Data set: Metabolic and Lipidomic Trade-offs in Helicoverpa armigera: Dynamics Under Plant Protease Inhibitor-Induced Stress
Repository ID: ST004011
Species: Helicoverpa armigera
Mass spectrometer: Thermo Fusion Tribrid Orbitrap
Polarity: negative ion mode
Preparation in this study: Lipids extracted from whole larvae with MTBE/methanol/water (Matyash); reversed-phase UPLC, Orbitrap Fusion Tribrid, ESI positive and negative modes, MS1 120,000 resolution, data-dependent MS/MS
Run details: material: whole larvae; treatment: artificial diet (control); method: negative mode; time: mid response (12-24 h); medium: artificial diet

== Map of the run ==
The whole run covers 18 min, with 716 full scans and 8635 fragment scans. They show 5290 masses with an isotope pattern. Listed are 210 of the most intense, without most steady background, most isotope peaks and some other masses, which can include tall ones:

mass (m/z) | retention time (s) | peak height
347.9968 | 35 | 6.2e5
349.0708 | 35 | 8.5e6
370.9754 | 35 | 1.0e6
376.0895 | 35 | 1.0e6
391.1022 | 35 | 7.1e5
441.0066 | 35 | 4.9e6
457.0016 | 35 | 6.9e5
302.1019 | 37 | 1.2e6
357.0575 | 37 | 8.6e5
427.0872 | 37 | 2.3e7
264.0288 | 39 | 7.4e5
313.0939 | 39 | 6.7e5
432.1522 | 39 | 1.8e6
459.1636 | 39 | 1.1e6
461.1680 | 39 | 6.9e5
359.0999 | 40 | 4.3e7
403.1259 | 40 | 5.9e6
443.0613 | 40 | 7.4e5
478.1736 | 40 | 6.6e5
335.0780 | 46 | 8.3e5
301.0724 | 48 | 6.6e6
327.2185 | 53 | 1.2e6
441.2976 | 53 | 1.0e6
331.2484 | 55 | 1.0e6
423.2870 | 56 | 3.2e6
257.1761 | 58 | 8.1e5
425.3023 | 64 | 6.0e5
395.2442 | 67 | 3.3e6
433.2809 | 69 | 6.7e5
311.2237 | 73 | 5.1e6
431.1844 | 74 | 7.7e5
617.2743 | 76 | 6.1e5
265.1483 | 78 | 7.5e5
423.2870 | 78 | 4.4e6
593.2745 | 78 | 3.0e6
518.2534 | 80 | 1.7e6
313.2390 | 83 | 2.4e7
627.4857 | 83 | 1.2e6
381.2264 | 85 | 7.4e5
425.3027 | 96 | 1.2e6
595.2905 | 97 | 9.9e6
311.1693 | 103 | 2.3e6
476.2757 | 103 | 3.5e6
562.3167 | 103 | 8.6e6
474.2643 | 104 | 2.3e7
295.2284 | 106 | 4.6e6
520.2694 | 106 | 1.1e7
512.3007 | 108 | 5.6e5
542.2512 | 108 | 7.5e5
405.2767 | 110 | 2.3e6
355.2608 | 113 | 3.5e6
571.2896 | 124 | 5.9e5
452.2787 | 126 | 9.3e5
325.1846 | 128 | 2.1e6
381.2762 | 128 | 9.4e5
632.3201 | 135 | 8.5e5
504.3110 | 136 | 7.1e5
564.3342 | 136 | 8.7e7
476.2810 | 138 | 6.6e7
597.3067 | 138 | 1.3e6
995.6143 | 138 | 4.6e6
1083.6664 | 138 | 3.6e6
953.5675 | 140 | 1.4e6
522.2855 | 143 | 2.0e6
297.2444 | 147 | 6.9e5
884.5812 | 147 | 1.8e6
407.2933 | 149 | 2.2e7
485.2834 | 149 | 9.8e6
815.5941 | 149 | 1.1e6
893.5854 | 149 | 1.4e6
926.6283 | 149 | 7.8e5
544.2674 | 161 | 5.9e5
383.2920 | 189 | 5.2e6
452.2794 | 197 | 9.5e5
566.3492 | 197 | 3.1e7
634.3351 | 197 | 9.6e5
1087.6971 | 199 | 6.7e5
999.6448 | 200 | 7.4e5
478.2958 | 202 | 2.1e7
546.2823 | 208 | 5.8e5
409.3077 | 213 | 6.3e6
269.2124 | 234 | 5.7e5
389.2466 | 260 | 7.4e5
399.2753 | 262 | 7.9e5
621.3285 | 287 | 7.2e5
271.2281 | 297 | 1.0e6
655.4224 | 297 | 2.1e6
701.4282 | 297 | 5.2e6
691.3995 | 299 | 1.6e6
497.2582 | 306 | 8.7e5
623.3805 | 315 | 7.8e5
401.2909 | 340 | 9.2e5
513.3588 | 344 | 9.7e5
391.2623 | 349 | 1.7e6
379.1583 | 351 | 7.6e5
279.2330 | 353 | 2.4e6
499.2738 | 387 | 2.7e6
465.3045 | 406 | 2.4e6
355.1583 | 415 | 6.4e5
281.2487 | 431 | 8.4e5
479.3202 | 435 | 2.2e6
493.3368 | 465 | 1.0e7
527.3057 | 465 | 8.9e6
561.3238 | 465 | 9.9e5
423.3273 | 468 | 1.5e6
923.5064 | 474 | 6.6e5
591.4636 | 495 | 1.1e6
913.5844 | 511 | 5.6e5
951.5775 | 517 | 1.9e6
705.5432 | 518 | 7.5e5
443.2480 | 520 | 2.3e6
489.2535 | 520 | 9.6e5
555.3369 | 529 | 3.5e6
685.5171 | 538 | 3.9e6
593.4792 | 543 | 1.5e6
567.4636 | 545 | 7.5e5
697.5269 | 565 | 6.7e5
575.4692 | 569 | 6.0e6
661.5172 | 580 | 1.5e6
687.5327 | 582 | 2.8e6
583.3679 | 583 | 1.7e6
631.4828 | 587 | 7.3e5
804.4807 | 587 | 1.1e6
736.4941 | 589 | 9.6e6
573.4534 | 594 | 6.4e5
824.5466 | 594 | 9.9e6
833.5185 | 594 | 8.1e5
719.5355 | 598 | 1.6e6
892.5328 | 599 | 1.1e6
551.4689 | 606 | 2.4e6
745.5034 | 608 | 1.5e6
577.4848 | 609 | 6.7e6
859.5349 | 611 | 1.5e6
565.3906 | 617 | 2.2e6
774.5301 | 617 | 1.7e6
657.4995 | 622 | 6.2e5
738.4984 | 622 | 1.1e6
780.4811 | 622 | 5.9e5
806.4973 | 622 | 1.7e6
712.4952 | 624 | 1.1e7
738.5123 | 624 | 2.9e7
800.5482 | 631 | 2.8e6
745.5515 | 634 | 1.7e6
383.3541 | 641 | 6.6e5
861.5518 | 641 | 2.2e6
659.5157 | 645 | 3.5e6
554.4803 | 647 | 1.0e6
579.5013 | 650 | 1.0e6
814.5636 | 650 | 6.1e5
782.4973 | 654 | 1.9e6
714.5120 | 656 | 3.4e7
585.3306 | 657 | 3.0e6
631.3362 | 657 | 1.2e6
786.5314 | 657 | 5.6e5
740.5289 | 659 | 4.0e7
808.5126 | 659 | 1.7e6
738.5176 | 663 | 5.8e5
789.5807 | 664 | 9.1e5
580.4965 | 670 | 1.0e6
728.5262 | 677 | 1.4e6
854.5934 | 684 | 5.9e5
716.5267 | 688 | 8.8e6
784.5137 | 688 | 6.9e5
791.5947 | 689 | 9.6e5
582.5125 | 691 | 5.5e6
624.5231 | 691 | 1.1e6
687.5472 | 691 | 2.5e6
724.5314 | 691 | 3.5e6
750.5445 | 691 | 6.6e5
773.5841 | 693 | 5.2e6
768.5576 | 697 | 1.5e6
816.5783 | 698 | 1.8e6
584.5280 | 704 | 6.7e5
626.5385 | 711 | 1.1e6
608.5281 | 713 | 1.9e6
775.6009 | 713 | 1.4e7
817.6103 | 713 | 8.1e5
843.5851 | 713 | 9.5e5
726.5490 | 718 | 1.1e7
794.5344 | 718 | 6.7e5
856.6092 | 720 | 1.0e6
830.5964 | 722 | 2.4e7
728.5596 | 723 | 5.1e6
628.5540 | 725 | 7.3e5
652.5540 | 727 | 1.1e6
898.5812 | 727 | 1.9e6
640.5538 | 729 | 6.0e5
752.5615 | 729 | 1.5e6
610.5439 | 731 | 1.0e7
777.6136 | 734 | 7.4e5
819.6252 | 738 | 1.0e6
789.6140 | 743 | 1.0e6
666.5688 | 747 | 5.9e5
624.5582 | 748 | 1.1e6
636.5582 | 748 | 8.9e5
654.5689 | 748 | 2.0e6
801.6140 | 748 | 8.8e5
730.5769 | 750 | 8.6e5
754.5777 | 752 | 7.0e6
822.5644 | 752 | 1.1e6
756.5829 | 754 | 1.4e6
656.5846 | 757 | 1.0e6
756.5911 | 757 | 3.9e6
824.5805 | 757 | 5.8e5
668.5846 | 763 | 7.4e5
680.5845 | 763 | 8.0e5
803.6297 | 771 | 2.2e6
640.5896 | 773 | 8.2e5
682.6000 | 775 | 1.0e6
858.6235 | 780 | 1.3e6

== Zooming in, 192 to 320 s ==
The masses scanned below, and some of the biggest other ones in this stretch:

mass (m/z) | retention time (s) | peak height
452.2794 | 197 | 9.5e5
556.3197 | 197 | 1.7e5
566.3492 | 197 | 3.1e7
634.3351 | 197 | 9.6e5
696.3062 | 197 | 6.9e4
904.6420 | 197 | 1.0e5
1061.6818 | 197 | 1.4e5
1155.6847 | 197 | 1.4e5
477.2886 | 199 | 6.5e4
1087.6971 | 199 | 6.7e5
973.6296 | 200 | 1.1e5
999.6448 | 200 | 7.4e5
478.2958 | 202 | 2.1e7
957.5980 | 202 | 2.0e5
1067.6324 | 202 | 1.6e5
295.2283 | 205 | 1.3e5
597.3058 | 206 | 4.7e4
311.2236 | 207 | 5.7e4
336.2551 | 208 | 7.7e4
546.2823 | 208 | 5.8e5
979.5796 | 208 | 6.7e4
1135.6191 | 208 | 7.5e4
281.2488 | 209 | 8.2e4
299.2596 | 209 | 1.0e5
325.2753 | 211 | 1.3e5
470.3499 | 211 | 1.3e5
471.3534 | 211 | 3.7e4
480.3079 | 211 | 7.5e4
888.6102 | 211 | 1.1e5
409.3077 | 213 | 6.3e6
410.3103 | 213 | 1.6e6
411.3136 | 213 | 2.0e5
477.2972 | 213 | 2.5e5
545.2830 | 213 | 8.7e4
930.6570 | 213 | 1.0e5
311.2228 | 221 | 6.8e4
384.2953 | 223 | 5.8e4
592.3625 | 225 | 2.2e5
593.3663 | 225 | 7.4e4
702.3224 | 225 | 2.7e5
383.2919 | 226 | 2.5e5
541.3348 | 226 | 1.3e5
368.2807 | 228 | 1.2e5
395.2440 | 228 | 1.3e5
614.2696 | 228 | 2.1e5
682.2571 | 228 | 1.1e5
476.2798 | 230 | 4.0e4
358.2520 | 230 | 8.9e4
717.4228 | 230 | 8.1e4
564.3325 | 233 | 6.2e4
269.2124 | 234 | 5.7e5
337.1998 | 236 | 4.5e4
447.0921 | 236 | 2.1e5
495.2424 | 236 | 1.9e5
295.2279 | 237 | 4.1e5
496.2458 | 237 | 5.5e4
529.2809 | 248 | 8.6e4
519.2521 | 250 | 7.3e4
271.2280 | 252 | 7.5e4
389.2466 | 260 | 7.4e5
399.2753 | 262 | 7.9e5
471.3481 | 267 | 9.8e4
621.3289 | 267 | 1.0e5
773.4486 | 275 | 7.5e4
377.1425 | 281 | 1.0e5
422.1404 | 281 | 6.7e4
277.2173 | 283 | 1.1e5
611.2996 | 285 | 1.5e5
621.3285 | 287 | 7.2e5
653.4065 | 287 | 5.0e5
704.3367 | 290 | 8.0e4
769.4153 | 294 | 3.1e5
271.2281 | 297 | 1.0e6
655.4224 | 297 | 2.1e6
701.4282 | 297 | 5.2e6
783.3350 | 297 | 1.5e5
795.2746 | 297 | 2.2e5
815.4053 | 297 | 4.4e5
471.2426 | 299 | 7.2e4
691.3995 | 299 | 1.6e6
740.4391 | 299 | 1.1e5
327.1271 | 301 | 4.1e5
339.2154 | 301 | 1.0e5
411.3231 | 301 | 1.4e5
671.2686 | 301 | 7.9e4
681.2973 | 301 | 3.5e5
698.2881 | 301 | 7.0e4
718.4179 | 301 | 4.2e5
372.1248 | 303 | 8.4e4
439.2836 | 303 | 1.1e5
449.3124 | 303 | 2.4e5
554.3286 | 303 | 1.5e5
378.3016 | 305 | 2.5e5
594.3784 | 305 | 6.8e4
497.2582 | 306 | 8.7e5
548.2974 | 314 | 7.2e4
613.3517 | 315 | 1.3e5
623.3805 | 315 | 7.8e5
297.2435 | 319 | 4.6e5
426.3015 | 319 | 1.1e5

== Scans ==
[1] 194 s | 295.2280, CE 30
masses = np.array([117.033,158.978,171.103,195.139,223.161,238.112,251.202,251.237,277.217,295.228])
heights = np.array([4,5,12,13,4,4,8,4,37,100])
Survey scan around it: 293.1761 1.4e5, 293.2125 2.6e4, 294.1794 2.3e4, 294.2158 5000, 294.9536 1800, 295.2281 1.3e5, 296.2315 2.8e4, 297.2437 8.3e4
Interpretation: The ion is C18H31O3-. Class: Fatty Acyls.
Fragment ions:
171.103 C9H15O3- (C9H16 lost)
195.139 C12H19O2- (C6H12O lost)
251.202 C16H27O2- (C2H4O lost)
251.237 C17H31O- (CO2 lost)
277.217 C18H29O2- (H2O lost)
295.228 precursor

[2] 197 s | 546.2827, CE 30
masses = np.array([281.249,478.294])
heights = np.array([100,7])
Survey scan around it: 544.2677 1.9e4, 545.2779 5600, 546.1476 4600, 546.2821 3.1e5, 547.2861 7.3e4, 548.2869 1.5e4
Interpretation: A weak lead: LPE 18:1, C23H46NO7P, [M-H+HCOONa]-. This ion alone may not settle the call.
Fragment ions:
281.249 C18H33O2-
478.294 C23H45NO7P- (CHNaO2 lost)

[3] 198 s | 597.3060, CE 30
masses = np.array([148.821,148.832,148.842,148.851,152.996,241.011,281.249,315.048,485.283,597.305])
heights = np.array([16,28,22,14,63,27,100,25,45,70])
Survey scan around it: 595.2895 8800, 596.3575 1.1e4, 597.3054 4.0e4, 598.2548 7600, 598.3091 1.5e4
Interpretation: Fragments are those of a lysophosphatidylinositol. Mass fits LPI 18:1, C27H51O12P, as [M-H]-.
Fragment ions:
152.996 C3H6O5P-
241.011 C6H10O8P-
281.249 C18H33O2-
315.048 C9H16O10P-
597.305 precursor

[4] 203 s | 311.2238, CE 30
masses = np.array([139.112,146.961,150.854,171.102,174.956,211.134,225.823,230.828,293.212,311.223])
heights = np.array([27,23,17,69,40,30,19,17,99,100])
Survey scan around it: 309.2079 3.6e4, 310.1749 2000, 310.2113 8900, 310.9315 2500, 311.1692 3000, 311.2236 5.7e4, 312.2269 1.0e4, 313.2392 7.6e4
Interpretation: The ion is C18H31O4-. A better scan would help confirm this.
Fragment ions:
139.112 C9H15O- (C9H16O3 lost)
171.102 C9H15O3- (C9H16O lost)
211.134 C12H19O3- (C6H12O lost)
293.212 C18H29O3- (H2O lost)
311.223 precursor

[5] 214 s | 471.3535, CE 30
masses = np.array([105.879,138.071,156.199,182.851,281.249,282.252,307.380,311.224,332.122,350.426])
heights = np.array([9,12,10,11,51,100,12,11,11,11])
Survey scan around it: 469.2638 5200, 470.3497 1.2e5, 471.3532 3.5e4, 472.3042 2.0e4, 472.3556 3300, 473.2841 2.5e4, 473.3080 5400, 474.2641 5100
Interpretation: Tentative composition C26H48NO6-. What was isolated is the M+1 isotope of that ion.

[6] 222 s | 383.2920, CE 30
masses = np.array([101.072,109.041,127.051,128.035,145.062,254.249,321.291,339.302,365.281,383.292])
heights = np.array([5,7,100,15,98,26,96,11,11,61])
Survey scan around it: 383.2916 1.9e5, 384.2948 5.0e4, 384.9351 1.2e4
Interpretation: [M-H]- of C21H40N2O4; probably Gln-C16:0, CCCCCCCCCCCCCCCC(=O)NC(CCC(N)=O)C(=O)O or a near isomer. Class: Carboxylic acids and derivatives.
Fragment ions:
101.072 C4H9N2O-
109.041 C5H5N2O-
127.051 C5H7N2O2-
128.035 C5H6NO3-
145.062 C5H9N2O3-
254.249 C16H32NO- (C5H7NO3 lost)
321.291 C20H37N2O- (CH2O3 lost)
339.302 C20H39N2O2- (CO2 lost)
365.281 C21H37N2O3- (H2O lost)
383.292 precursor

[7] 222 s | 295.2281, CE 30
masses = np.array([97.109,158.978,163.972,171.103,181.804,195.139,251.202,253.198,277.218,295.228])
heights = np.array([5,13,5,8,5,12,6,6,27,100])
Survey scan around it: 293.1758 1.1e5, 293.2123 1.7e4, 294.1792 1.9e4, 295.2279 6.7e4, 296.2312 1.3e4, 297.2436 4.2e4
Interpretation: The ion is C18H31O3-. Class: Fatty Acyls. A better scan would help confirm this.
Fragment ions:
171.103 C9H15O3- (C9H16 lost)
195.139 C12H19O2- (C6H12O lost)
251.202 C16H27O2- (C2H4O lost)
277.218 C18H29O2- (H2O lost)
295.228 precursor

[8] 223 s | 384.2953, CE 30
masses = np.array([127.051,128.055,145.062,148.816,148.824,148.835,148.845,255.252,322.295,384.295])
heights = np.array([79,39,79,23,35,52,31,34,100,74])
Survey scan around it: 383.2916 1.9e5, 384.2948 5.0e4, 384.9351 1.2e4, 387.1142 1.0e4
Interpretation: The ion is C21H39N2O4-. What was isolated is the M+1 isotope of that ion.

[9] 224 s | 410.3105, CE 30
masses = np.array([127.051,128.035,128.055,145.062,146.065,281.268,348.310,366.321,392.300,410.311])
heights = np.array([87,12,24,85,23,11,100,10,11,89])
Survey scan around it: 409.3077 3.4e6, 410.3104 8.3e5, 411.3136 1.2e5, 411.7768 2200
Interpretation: The ion is C23H41N2O4-. Class: Carboxylic acids and derivatives. What was isolated is the M+1 isotope of that ion.

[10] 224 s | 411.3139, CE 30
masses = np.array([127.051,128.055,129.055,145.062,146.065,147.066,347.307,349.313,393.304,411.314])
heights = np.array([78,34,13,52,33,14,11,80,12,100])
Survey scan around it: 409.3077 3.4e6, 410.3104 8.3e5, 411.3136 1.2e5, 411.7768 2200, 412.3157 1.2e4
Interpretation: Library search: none. No confident formula. Mass differences fit H2O to 393.304.

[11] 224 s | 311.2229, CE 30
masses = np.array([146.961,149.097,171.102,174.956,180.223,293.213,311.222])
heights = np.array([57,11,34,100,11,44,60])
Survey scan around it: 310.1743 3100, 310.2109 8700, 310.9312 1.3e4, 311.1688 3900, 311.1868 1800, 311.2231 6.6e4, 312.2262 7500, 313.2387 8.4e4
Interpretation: Tentative composition C18H31O4-.

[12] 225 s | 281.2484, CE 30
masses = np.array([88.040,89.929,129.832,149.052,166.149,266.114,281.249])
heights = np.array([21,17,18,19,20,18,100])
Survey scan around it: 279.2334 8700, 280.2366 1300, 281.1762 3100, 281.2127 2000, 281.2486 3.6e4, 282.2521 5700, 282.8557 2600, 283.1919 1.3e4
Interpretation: This mass peaks at the same time as that of scan 2, whose fragments include this mass, so it may be a piece broken off in the ion source. Without that clue: The ion is C18H33O2-. A better scan would help confirm this. Some main peaks are unassigned, so the spectrum may be mixed.

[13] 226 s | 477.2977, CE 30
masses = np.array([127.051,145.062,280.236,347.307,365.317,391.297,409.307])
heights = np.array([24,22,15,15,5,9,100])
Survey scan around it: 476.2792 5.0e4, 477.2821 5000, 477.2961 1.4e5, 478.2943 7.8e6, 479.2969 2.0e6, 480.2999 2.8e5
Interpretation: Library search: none. Candidate ion formulas, none certain: C26H41N2O6-, score 0.56. If right, neutral C26H42N2O6, [M-H]-. Under C26H41N2O6-: assigned ions: 391.297 C23H39N2O3-, 347.307 C22H39N2O-, 145.062 C5H9N2O3-, 127.051 C5H7N2O2-.

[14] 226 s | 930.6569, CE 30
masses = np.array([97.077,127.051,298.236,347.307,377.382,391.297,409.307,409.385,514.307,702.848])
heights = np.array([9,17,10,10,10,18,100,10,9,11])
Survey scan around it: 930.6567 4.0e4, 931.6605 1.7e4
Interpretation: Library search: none. No confident formula.

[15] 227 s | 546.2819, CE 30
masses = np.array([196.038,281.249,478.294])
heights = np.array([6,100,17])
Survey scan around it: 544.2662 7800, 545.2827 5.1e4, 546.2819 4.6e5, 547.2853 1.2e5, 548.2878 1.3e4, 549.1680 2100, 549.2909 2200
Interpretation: Likely the lipid LPE 18:1 (C23H46NO7P, [M-H+HCOONa]-). This ion alone may not settle the call.
Fragment ions:
281.249 C18H33O2-

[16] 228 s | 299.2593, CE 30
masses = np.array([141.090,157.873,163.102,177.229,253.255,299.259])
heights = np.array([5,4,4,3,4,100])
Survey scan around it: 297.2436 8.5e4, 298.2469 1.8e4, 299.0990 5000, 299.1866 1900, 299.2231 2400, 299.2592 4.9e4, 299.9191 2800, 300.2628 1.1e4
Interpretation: The ion is C18H35O3-.

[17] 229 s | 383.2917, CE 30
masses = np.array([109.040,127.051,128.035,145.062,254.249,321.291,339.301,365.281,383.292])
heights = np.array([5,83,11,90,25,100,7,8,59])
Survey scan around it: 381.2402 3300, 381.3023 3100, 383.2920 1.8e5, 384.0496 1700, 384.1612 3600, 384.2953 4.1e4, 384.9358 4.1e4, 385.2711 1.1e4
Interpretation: [M-H]- of C21H40N2O4; probably Gln-C16:0, CCCCCCCCCCCCCCCC(=O)NC(CCC(N)=O)C(=O)O or a near isomer. Class: Carboxylic acids and derivatives.
Fragment ions:
109.040 C5H5N2O-
127.051 C5H7N2O2-
128.035 C5H6NO3-
145.062 C5H9N2O3-
254.249 C16H32NO- (C5H7NO3 lost)
321.291 C20H37N2O- (CH2O3 lost)
339.301 C20H39N2O2- (CO2 lost)
365.281 C21H37N2O3- (H2O lost)
383.292 precursor

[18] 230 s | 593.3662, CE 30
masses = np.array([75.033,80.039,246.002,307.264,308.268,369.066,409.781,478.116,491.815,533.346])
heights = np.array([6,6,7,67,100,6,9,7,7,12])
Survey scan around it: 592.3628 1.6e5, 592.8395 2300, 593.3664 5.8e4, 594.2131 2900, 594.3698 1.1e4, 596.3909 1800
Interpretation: The ion is C29H55NO9P-. What was isolated is the M+1 isotope of that ion.

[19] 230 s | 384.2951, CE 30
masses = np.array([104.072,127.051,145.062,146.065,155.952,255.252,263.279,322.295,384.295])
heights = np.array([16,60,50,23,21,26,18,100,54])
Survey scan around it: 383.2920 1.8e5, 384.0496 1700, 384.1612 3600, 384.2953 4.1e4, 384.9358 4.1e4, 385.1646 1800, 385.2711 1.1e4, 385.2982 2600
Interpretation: The ion is C21H39N2O4-. What was isolated is the M+1 isotope of that ion.

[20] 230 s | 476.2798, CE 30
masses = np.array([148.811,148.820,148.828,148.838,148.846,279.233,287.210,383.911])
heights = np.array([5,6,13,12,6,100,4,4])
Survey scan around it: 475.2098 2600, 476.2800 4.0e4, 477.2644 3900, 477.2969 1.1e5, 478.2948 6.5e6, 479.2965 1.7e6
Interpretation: Ion C23H43NO7P-, likely [M-H]- of C23H44NO7P; structure open. Class: Glycerophospholipids.
Fragment ions:
279.233 C18H31O2- (C5H12NO5P lost)

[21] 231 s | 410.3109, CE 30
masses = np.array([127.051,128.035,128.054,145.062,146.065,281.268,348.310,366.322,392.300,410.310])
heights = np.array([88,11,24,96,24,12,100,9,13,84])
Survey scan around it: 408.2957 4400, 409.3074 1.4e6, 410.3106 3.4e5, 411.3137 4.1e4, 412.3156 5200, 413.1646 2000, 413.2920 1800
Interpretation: The ion is C23H41N2O4-. Class: Carboxylic acids and derivatives. What was isolated is the M+1 isotope of that ion.

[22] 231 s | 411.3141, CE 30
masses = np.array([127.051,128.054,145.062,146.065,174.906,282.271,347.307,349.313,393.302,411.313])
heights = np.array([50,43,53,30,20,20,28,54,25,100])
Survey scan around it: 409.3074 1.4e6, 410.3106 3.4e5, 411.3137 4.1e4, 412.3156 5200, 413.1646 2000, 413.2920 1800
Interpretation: Tentative composition C23H41N2O4-. What was isolated is the M+2 isotope of that ion.

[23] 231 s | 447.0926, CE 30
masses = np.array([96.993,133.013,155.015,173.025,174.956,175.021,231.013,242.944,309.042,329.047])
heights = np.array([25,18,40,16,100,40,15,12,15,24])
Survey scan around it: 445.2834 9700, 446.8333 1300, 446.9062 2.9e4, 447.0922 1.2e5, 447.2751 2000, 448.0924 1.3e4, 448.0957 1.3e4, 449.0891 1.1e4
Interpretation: Likely inorganic or metal-containing ion. A better scan would help confirm this.

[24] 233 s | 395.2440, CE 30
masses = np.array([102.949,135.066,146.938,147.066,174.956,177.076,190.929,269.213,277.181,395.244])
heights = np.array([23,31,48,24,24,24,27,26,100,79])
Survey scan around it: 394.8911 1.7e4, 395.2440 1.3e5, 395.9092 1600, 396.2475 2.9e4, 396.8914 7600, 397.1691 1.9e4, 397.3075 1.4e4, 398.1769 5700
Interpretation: [M-H]- of C22H36O6; best candidate, uncertain: CC(C)(C)c1cc(CCC(=O)OCC(CO)(CO)CO)cc(C(C)(C)C)c1O.
Fragment ions:
135.066 C5H11O4-
147.066 C6H11O4-
177.076 C7H13O5-
269.213 C16H29O3- (C6H6O3 lost)
277.181 C17H25O3- (C5H10O3 lost)
395.244 precursor
Candidates for C22H36O6 [M-H]-, with the chance of each:
0.51 CC(C)(C)c1cc(CCC(=O)OCC(CO)(CO)CO)cc(C(C)(C)C)c1O
0.05 CCCCc1cc(CCC(=O)OCC(CO)(CO)CO)cc(CCCC)c1O
0.44 none of these

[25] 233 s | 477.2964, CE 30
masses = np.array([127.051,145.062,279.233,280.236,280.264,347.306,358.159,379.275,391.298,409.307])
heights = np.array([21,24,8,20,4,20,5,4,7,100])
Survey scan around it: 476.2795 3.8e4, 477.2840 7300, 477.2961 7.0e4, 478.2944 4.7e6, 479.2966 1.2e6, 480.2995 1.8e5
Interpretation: Tentative composition C24H42N2NaO6-. This ion alone may not settle the call.
Fragment ions:
127.051 C5H7N2O2-
145.062 C5H9N2O3-
279.233 C18H31O2- (C6H11N2NaO4 lost)
280.264 C18H34NO- (C6H8NNaO5 lost)
347.306 C22H39N2O- (C2H3NaO5 lost)
391.298 C23H39N2O3- (CH3NaO3 lost)
409.307 C23H41N2O4- (CHNaO2 lost)

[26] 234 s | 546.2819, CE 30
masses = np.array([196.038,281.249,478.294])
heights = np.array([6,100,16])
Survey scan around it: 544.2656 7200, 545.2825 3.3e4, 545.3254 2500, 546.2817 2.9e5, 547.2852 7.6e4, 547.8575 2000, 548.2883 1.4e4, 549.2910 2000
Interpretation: Likely the lipid LPE 18:1 (C23H46NO7P, [M-H+HCOONa]-). This ion alone may not settle the call.
Fragment ions:
281.249 C18H33O2-

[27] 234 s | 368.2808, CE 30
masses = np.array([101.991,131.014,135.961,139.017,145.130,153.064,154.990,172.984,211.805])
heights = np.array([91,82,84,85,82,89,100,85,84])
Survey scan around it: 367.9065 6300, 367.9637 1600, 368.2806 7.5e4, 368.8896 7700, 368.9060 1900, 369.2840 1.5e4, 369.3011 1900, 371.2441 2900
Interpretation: Tentative composition C21H38NO4-. A better scan would help confirm this. Some main peaks are unassigned, so the spectrum may be mixed.

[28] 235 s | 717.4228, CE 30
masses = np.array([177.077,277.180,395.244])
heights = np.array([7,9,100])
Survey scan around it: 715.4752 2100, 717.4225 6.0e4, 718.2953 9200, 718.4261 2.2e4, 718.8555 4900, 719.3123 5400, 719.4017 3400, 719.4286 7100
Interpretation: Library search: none. Candidate ion formulas, none certain: C40H61O11-, score 0.59. Under C40H61O11-: assigned product ions: 395.244 C22H35O6-, 277.180 C17H25O3-, 177.077 C7H13O5-.

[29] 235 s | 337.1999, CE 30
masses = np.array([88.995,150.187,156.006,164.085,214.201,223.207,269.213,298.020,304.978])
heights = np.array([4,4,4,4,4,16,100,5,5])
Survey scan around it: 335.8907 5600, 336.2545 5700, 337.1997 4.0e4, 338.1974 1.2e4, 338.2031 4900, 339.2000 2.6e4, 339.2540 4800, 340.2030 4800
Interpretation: Ion C17H30NaO5-, likely [M-H+HCOONa]- of C16H30O3; structure open. This ion alone may not settle the call.
Fragment ions:
223.207 C15H27O- (C2H3NaO4 lost)
269.213 C16H29O3- (CHNaO2 lost)

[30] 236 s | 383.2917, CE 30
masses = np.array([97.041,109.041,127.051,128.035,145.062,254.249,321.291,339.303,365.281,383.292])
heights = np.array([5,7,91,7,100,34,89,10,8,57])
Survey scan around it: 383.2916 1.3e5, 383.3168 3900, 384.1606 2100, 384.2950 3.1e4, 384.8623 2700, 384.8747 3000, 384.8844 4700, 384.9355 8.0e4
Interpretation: [M-H]- of C21H40N2O4; probably Gln-C16:0, CCCCCCCCCCCCCCCC(=O)NC(CCC(N)=O)C(=O)O or a near isomer. Class: Carboxylic acids and derivatives.
Fragment ions:
97.041 C4H5N2O-
109.041 C5H5N2O-
127.051 C5H7N2O2-
128.035 C5H6NO3-
145.062 C5H9N2O3-
254.249 C16H32NO- (C5H7NO3 lost)
321.291 C20H37N2O- (CH2O3 lost)
339.303 C20H39N2O2- (CO2 lost)
365.281 C21H37N2O3- (H2O lost)
383.292 precursor

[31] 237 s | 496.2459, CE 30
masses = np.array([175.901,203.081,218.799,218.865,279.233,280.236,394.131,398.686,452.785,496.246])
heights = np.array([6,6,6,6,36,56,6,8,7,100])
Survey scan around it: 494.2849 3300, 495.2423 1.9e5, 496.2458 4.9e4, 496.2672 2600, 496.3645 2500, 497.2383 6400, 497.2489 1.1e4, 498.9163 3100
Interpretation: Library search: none. No confident formula.

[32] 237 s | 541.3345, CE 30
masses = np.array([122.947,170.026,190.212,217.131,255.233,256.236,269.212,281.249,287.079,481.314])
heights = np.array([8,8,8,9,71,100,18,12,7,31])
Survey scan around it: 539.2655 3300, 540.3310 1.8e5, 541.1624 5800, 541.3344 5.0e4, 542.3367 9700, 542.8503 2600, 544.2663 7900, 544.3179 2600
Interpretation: The ion is C25H51NO9P-. What was isolated is the M+1 isotope of that ion.

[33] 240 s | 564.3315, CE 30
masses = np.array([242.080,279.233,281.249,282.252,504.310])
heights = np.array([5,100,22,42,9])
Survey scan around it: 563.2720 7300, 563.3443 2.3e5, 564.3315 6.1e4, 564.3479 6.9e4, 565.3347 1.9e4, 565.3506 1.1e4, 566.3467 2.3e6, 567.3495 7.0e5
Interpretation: Ion C27H51NO9P-, likely [M+HCOO]- of C26H50NO7P; structure open. Class: Glycerophospholipids. The spectrum may be mixed.
Fragment ions:
242.080 C7H17NO6P-
279.233 C18H31O2-
281.249 C18H33O2-
504.310 C25H47NO7P- (C2H4O2 lost)

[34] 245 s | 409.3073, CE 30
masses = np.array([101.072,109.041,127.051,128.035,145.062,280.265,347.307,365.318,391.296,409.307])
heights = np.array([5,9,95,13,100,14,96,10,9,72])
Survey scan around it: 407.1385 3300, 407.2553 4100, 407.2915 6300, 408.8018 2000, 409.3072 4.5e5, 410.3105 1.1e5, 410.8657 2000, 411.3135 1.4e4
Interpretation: The ion is C23H41N2O4-. Class: Carboxylic acids and derivatives.
Fragment ions:
101.072 C4H9N2O-
109.041 C5H5N2O-
127.051 C5H7N2O2-
128.035 C5H6NO3-
145.062 C5H9N2O3-
280.265 C18H34NO- (C5H7NO3 lost)
347.307 C22H39N2O- (CH2O3 lost)
365.318 C22H41N2O2- (CO2 lost)
391.296 C23H39N2O3- (H2O lost)
409.307 precursor

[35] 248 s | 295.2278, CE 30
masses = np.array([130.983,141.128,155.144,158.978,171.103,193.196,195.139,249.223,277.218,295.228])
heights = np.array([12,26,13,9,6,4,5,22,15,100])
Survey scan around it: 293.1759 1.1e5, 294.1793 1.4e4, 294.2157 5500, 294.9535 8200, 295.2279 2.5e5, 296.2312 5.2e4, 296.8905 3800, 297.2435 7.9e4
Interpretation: The ion is C18H31O3-. Class: Fatty Acyls.
Fragment ions:
141.128 C9H17O- (C9H14O2 lost)
155.144 C10H19O- (C8H12O2 lost)
171.103 C9H15O3- (C9H16 lost)
193.196 C14H25- (C4H6O3 lost)
195.139 C12H19O2- (C6H12O lost)
249.223 C17H29O- (CH2O2 lost)
277.218 C18H29O2- (H2O lost)
295.228 precursor

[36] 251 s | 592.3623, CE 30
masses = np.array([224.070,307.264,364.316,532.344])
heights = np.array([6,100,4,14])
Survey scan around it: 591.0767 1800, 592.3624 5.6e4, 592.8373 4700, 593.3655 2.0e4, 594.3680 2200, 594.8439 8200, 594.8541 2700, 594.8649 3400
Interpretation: lysophosphatidylcholine; LPC 20:2; C28H54NO7P; [M+HCOO]-.
Fragment ions:
224.070 C7H15NO5P-
307.264 C20H35O2-

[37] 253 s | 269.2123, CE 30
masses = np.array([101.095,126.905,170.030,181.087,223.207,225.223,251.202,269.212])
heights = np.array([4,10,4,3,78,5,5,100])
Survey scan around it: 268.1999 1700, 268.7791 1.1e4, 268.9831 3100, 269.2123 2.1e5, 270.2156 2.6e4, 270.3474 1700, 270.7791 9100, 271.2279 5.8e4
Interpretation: This mass peaks at the same time as that of scan 29, and the two masses fit one molecule, C16H30O3, as [M-H+HCOONa]- there and [M-H]- here. The ion is then C16H29O3-.
Fragment ions:
223.207 C15H27O- (CH2O2 lost)
225.223 C15H29O- (CO2 lost)
251.202 C16H27O2- (H2O lost)
269.212 precursor

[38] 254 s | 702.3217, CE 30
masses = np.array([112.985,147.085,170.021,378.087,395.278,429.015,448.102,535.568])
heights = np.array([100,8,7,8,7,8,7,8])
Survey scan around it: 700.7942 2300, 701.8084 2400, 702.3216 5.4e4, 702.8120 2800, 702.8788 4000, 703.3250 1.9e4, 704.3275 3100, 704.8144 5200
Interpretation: C36H45FN9OS2- fits the precursor's mass; [M-H]- of C36H46FN9OS2. Structure not assigned.
Fragment ions:
147.085 C7H15OS-
448.102 C21H18N7OS2-

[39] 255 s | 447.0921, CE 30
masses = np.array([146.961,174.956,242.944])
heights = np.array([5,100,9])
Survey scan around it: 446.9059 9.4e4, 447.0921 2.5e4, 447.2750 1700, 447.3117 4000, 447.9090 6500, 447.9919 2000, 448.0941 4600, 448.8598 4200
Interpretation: Likely inorganic or metal-containing ion. The spectrum may be mixed.

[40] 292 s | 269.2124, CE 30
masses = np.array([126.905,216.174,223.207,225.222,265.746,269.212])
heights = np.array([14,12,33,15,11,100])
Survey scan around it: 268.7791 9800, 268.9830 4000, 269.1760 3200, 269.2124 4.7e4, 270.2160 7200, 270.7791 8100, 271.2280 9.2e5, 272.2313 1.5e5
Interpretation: This mass peaks at the same time as that of scan 29, and the two masses fit one molecule, C16H30O3, as [M-H+HCOONa]- there and [M-H]- here. That would make the ion C16H29O3-.
Fragment ions:
223.207 C15H27O- (CH2O2 lost)
225.222 C15H29O- (CO2 lost)
269.212 precursor

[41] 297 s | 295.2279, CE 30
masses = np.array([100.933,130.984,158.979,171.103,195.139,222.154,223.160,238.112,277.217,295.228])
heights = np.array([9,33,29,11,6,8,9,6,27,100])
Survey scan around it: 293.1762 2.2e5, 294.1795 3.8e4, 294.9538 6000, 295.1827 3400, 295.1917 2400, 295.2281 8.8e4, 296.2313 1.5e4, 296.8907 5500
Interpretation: The ion is C18H31O3-.

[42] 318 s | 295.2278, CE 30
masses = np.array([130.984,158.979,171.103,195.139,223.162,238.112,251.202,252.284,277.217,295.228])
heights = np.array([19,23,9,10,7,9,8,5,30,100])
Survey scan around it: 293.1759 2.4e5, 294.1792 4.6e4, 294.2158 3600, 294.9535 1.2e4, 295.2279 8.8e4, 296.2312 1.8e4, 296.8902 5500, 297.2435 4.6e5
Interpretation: The ion is C18H31O3-. May be an in-source fragment.

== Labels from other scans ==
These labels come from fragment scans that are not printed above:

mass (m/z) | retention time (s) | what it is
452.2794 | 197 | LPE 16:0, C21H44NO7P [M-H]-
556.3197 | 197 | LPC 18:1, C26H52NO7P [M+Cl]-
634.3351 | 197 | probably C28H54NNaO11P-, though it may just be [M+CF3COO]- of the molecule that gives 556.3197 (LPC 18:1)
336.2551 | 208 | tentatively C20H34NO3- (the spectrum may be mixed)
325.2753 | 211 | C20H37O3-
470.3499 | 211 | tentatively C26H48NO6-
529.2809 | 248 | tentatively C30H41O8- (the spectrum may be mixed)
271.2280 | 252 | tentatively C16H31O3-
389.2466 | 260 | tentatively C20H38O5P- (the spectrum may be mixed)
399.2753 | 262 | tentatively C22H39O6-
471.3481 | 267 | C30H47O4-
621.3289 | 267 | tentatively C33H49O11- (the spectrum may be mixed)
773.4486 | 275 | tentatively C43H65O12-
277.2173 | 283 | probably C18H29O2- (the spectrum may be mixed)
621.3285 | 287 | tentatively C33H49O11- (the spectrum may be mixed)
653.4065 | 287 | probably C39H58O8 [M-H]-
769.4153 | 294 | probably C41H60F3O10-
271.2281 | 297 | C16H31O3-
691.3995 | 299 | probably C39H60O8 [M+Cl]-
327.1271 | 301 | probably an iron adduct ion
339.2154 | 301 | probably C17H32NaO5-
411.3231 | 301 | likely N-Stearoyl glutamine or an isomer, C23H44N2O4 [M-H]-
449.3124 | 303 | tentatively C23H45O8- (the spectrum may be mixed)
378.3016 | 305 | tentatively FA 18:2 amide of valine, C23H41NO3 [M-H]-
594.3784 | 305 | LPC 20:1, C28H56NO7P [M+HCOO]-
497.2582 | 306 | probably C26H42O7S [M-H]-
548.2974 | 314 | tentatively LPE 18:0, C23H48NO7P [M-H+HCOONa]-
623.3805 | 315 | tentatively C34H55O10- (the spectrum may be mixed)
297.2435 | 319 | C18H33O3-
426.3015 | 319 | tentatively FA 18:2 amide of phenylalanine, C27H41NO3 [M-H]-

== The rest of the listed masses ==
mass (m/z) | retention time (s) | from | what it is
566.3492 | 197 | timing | probably [M+HCOO]- of the molecule that gives 556.3197 (LPC 18:1)
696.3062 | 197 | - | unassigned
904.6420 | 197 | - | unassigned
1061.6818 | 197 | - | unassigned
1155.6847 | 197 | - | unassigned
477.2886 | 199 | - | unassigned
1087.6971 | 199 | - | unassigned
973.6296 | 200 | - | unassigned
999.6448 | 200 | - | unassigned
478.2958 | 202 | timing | probably [M-H]- of the molecule that gives 546.2823 (likely LPE 18:1)
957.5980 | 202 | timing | probably [2M-H]- of the molecule that gives 546.2823 (likely LPE 18:1)
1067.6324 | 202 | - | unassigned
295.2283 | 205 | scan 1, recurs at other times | C18H31O3- (perhaps background, or a peak's tail)
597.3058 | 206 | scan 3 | LPI 18:1, C27H51O12P [M-H]-
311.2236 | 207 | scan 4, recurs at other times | probably C18H31O4- (perhaps background, or a peak's tail)
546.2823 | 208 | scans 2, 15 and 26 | likely LPE 18:1, C23H46NO7P [M-H+HCOONa]-
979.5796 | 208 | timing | probably [2M+Na-2H]- of the molecule that gives 546.2823 (likely LPE 18:1)
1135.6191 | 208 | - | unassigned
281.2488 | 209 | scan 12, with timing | C18H33O2-, probably an in-source fragment of the molecule that gives 546.2823 (likely LPE 18:1)
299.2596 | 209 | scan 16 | probably C18H35O3-
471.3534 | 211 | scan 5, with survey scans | probably an isotope peak of 470.3499
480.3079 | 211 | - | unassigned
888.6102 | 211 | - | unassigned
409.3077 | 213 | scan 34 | C23H41N2O4-
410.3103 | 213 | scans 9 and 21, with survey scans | probably an isotope peak of 409.3077
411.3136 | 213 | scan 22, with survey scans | probably an isotope peak of 409.3077
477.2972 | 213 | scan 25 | tentatively C24H42N2NaO6-
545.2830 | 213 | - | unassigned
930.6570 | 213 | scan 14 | unassigned
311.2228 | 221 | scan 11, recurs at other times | tentatively C18H31O4- (perhaps background, or a peak's tail)
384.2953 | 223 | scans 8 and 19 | perhaps an isotope peak of C21H39N2O4-
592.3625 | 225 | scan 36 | LPC 20:2, C28H54NO7P [M+HCOO]-
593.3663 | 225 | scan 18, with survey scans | probably an isotope peak of 592.3625
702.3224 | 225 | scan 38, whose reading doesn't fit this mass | unassigned
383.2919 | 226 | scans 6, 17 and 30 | likely Gln-C16:0 or an isomer, C21H40N2O4 [M-H]-
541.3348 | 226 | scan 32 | perhaps an isotope peak of C25H51NO9P-
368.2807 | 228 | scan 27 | tentatively C21H38NO4- (the spectrum may be mixed)
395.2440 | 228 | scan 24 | tentatively CC(C)(C)c1cc(CCC(=O)OCC(CO)(CO)CO)cc(C(C)(C)C)c1O, C22H36O6 [M-H]-, usually a lab contaminant
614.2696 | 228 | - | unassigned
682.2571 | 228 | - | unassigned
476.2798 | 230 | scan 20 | probably C23H44NO7P [M-H]-
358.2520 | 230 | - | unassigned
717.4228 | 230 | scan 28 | unassigned
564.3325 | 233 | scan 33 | probably C26H50NO7P [M+HCOO]- (the spectrum may be mixed)
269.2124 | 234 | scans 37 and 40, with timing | probably [M-H]- of the molecule that gives 337.1998 (C16H30O3)
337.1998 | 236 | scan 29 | probably C16H30O3 [M-H+HCOONa]-
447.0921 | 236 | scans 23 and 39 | probably an inorganic or metal-containing ion
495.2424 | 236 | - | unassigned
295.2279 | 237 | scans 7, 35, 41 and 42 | probably C18H31O3-
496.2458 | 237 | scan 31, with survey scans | probably an isotope peak of 495.2424
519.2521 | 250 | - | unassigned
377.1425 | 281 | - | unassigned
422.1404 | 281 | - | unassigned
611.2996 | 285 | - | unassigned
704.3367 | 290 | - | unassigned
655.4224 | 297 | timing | probably [M-H]- of the molecule that gives 691.3995 (C39H60O8)
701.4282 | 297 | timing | probably [M+HCOO]- of the molecule that gives 691.3995 (C39H60O8)
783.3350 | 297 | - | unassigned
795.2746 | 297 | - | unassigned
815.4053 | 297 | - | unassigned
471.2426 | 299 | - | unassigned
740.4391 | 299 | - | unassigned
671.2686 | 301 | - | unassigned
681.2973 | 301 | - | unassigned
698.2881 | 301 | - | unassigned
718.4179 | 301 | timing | probably [M+NO3]- of the molecule that gives 691.3995 (C39H60O8)
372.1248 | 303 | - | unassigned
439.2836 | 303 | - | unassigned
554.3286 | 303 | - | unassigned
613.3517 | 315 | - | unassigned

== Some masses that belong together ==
- At 197 s, 2 masses probably come from one molecule, LPC 18:1 (C26H52NO7P): 556.3197 [M+Cl]- and 566.3492 [M+HCOO]-.
- At 208 s, 5 masses probably come from one molecule, likely LPE 18:1 (C23H46NO7P): 546.2823 [M-H+HCOONa]-, 478.2958 [M-H]-, 957.5980 [2M-H]-, 979.5796 [2M+Na-2H]- and 281.2488 fragment.
- At 236 s, 2 masses probably come from one molecule, C16H30O3: 337.1998 [M-H+HCOONa]- and 269.2124 [M-H]-.
- At 299 s, 4 masses probably come from one molecule, C39H60O8: 691.3995 [M+Cl]-, 655.4224 [M-H]-, 701.4282 [M+HCOO]- and 718.4179 [M+NO3]-.